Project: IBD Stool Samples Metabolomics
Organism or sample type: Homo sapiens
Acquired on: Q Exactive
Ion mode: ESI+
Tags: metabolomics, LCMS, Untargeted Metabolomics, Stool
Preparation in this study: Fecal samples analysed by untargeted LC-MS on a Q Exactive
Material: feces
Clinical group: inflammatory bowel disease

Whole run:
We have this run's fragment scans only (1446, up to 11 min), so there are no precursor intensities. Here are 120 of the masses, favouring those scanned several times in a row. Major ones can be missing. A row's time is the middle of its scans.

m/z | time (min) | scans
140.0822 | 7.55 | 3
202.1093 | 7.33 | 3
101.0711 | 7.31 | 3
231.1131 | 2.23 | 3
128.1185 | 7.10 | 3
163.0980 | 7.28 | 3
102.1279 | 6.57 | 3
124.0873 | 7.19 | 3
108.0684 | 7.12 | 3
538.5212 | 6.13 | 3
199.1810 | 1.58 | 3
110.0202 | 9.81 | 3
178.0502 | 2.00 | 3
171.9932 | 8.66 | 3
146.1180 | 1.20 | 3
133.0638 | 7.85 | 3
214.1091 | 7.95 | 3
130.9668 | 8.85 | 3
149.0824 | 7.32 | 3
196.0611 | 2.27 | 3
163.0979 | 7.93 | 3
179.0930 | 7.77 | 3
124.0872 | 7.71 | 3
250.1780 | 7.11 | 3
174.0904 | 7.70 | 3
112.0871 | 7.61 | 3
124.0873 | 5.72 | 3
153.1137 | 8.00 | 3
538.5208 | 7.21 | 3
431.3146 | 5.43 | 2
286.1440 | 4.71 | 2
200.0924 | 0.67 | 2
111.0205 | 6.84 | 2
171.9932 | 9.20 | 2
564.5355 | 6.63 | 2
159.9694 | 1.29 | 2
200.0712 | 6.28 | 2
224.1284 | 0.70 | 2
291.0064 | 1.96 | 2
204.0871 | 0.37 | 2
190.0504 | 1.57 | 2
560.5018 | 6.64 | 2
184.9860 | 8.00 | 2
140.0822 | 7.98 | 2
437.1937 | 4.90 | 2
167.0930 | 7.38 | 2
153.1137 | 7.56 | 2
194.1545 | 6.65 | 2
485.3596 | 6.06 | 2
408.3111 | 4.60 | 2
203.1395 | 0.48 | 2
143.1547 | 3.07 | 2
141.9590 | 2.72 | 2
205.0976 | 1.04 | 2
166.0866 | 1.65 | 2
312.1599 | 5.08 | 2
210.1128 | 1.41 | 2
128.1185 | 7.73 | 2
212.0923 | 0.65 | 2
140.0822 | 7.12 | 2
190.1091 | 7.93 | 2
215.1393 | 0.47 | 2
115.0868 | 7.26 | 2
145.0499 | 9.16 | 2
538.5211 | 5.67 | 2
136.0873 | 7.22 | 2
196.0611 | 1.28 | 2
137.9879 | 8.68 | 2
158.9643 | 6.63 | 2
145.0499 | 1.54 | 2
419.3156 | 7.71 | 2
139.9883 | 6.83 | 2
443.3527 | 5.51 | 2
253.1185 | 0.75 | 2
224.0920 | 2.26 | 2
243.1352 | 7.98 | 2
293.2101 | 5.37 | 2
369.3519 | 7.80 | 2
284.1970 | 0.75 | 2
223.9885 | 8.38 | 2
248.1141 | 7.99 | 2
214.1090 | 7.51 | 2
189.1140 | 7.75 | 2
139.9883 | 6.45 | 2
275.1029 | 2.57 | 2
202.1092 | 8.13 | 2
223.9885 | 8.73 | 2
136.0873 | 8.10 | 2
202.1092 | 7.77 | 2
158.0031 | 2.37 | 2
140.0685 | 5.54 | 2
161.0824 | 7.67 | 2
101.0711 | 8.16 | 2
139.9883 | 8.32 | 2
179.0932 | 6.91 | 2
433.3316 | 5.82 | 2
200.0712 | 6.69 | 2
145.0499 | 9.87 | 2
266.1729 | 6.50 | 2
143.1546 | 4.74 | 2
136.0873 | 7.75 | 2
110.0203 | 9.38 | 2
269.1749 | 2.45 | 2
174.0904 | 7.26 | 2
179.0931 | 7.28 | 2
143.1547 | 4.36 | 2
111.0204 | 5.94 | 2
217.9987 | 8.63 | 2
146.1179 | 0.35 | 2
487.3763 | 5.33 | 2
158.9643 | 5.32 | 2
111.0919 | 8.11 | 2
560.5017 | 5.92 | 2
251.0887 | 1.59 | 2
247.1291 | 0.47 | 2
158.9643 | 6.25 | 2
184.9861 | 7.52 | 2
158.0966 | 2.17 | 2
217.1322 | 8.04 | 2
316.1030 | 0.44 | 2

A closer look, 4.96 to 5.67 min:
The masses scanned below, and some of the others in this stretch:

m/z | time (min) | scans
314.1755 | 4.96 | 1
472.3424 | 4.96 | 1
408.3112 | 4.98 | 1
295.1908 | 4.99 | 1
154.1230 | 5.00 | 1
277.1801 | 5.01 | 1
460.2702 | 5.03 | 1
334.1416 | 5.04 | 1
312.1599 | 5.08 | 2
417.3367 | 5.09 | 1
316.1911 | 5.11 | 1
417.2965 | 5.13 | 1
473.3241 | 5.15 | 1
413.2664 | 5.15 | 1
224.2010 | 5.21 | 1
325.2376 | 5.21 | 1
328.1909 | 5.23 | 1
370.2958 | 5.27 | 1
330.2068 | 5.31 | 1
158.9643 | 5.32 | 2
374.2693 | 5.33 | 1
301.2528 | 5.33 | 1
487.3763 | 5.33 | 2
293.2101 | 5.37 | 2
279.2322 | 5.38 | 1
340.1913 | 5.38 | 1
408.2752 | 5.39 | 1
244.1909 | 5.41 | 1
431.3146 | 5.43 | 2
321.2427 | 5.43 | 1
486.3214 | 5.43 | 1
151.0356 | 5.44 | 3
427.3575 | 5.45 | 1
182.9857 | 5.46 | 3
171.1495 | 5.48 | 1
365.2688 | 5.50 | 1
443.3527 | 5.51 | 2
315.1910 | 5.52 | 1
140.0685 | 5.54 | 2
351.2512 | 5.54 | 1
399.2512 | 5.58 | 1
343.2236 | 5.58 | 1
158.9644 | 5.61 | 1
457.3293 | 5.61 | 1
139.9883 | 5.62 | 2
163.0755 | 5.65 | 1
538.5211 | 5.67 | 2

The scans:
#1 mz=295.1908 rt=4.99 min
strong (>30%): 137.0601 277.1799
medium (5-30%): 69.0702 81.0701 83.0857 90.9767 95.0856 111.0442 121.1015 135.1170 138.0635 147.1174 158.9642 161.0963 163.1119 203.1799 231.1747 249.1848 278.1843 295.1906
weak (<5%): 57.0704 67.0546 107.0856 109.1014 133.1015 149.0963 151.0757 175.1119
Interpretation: The ion is C17H27O4+.

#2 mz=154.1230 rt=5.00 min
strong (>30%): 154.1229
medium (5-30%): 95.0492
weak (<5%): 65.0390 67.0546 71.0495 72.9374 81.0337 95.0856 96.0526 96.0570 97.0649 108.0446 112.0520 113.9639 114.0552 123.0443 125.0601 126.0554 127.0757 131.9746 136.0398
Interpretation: The ion is C9H16NO+.

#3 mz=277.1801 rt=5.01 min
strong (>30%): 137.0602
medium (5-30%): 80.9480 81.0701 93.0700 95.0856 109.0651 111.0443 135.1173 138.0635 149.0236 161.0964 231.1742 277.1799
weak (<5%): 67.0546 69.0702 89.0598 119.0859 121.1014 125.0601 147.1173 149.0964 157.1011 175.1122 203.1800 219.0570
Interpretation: The ion is C17H25O3+.

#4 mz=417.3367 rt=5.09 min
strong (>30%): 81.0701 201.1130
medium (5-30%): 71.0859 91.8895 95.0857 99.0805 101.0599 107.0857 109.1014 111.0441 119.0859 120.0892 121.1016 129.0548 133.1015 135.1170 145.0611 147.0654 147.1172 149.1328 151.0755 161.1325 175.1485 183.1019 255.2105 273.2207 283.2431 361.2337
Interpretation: The ion is C27H45O3+.
Candidates for C27H44O3 [M+H]+, with the chance of each: 22,25-dihydroxyvitamin D3, C=C1CCC(O)CC1=CC=C1CCCC2(C)C1CCC2C(C)C(O)CCC(C)(C)O: 0.10; CCCCCC(=O)OC1CCC2(C)C(CCC3C2CCC2(C)C(C(C)=O)CCC32)C1: 0.09; CC(C)CCC(=O)C(C)(O)C1CCC2C3CCC4CC(=O)CCC4(C)C3CCC21C (in silico): 0.06; CC1=C(CCC(C)CO)OC2CC3C4CCC5CC(O)CCC5(C)C4CCC3(C)C12: 0.06; CC(C)=CCC(O)C(C)C1CCC2C3=CCC4C(O)C(O)CCC4(C)C3CCC21C: 0.04; something else: 0.65

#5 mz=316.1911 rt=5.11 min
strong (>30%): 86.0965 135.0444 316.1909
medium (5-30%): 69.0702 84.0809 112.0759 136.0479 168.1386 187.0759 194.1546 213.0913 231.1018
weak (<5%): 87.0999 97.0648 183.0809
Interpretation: C19H25NO3, [M+H]+: piperettine or an isomer (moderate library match). O=C(CCCCC=Cc1ccc2c(c1)OCO2)N1CCCCC1

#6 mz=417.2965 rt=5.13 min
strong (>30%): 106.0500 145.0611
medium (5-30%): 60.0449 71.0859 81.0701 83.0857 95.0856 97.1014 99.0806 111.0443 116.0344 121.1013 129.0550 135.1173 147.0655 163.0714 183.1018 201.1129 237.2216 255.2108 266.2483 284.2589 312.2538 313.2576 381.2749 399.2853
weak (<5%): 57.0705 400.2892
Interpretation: Likely formula C21H40N2O6 ([M+H]+, ion C21H41N2O6+).
Candidates for C21H40N2O6 [M+H]+, with the chance of each: CCCCCCCCCCCCCC(O)CC(=O)NCC(=O)NC(CO)C(=O)O (in silico): 0.15; CC(C)CCCCCCCCCCC(O)CC(=O)NCC(=O)NC(CO)C(=O)O (in silico): 0.06; something else: 0.79

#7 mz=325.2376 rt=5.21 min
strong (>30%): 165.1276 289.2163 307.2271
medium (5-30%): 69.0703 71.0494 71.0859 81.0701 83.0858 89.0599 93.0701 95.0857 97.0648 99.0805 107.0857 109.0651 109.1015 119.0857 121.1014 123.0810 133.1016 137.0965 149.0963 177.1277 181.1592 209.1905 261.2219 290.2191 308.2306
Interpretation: The ion is C19H33O4+.

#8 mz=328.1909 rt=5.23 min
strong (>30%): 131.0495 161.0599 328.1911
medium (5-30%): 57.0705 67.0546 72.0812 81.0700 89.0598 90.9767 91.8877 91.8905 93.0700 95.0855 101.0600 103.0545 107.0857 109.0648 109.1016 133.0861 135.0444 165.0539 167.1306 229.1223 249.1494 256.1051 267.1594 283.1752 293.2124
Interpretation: The ion is C20H26NO3+. Class: Benzodioxoles.

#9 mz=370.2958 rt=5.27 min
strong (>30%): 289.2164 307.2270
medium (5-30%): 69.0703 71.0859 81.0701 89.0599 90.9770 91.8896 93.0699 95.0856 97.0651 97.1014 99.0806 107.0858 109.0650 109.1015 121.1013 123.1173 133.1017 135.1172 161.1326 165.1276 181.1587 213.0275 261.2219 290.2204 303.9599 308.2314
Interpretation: Likely formula C21H36O4 ([M+NH4]+, ion C21H40NO4+).

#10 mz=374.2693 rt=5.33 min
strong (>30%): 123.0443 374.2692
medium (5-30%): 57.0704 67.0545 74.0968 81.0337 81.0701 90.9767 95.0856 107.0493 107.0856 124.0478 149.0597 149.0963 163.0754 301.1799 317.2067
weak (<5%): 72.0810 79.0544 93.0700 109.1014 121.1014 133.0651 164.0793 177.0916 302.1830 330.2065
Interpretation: The ion is C23H36NO3+.

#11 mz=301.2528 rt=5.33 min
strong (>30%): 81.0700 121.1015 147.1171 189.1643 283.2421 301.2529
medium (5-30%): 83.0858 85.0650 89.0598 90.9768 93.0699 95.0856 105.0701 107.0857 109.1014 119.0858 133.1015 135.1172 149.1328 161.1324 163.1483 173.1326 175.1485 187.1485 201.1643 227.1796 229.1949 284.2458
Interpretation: The ion is C21H33O+.

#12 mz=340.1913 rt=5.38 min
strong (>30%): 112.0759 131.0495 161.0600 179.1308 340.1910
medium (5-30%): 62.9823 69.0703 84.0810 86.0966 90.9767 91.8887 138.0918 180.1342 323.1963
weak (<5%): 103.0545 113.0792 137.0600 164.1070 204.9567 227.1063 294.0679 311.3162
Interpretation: The ion is C21H26NO3+.

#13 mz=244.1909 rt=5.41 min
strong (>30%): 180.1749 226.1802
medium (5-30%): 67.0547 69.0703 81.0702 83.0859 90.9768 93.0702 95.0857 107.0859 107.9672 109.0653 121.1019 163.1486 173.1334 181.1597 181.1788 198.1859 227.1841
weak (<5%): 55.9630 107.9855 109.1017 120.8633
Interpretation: Likely formula C13H25NO3 ([M+H]+, ion C13H26NO3+). Class: Fatty Acyls.
Candidates for C13H25NO3 [M+H]+, with the chance of each: 13-amino-13-oxotridecanoic acid, NC(=O)CCCCCCCCCCCC(=O)O (in silico): 0.13; N-Undecanoylglycine, CCCCCCCCCCC(=O)NCC(=O)O: 0.05; something else: 0.82

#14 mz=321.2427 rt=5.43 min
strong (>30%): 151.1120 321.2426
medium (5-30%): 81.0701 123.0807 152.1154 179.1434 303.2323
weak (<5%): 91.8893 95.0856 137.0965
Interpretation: The ion is C20H33O3+.

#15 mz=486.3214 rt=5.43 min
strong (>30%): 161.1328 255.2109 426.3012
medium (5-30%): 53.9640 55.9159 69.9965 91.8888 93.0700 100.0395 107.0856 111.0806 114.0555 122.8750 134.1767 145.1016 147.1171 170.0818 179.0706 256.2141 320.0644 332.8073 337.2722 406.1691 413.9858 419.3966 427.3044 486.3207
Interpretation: The ion is C29H44NO5+.

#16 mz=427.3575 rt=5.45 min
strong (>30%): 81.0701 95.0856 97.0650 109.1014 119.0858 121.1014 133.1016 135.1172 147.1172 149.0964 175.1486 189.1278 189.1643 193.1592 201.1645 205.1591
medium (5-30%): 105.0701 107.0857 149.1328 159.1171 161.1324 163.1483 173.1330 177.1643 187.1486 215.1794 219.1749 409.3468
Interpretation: The ion is C29H47O2+.

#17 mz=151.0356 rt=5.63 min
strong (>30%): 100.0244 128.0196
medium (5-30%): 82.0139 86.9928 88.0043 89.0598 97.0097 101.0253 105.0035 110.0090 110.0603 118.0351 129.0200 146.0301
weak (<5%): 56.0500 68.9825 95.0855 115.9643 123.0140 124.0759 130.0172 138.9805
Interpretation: Likely magnesium adduct ion: MgC5H7N2O2+.

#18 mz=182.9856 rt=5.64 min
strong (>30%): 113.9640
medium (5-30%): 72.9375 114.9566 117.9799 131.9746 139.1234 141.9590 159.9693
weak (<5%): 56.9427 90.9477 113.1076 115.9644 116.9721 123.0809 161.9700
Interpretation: Reads as inorganic or metal-containing ion.

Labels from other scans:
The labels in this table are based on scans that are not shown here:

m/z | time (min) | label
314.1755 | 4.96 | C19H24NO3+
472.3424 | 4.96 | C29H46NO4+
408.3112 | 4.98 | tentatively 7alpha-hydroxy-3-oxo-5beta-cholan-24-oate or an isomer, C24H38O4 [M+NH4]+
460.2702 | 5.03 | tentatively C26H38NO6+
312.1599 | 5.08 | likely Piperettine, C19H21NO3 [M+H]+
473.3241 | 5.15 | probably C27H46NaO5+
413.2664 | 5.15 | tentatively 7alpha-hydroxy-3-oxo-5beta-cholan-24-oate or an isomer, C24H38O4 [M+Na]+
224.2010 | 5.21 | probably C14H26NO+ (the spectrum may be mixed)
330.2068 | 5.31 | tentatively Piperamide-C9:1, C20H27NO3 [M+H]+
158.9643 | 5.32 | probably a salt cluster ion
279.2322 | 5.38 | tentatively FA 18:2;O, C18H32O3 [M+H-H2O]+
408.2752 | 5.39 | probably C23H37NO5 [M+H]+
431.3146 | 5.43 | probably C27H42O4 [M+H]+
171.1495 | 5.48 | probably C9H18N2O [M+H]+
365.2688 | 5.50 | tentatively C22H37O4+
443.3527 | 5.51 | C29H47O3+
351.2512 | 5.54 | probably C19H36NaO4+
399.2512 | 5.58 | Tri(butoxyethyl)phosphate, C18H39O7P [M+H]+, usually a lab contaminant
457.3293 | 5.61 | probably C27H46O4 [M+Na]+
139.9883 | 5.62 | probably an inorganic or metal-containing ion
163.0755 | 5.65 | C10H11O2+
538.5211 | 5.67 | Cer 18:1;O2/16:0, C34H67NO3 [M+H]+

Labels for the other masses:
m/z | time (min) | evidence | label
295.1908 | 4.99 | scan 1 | C17H27O4+
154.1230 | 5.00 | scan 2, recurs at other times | C9H16NO+ (perhaps background, or a peak's tail)
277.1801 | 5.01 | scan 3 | C17H25O3+
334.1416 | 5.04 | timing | probably [M+Na]+ of the molecule that gives 312.1599 (likely Piperettine)
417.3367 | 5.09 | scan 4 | C27H45O3+
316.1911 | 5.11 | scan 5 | tentatively piperettine or an isomer, C19H25NO3 [M+H]+
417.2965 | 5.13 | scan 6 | probably C21H40N2O6 [M+H]+
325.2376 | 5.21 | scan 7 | C19H33O4+
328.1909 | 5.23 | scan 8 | C20H26NO3+
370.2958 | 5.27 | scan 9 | probably C21H36O4 [M+NH4]+
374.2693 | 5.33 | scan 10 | C23H36NO3+
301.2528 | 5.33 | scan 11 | C21H33O+
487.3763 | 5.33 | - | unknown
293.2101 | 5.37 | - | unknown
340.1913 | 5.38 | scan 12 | C21H26NO3+
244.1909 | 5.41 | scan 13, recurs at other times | probably C13H25NO3 [M+H]+ (perhaps background, or a peak's tail)
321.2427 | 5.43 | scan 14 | C20H33O3+
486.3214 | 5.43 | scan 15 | C29H44NO5+
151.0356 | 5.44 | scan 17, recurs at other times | probably a magnesium adduct ion (perhaps background, or a peak's tail)
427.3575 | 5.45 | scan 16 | C29H47O2+
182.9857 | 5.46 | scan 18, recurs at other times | probably an inorganic or metal-containing ion (perhaps background, or a peak's tail)
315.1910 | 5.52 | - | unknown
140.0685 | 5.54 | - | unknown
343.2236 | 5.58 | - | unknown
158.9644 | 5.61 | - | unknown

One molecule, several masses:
- At 5.08 min, 2 masses probably come from one molecule, likely Piperettine (C19H21NO3): 312.1599 [M+H]+ and 334.1416 [M+Na]+.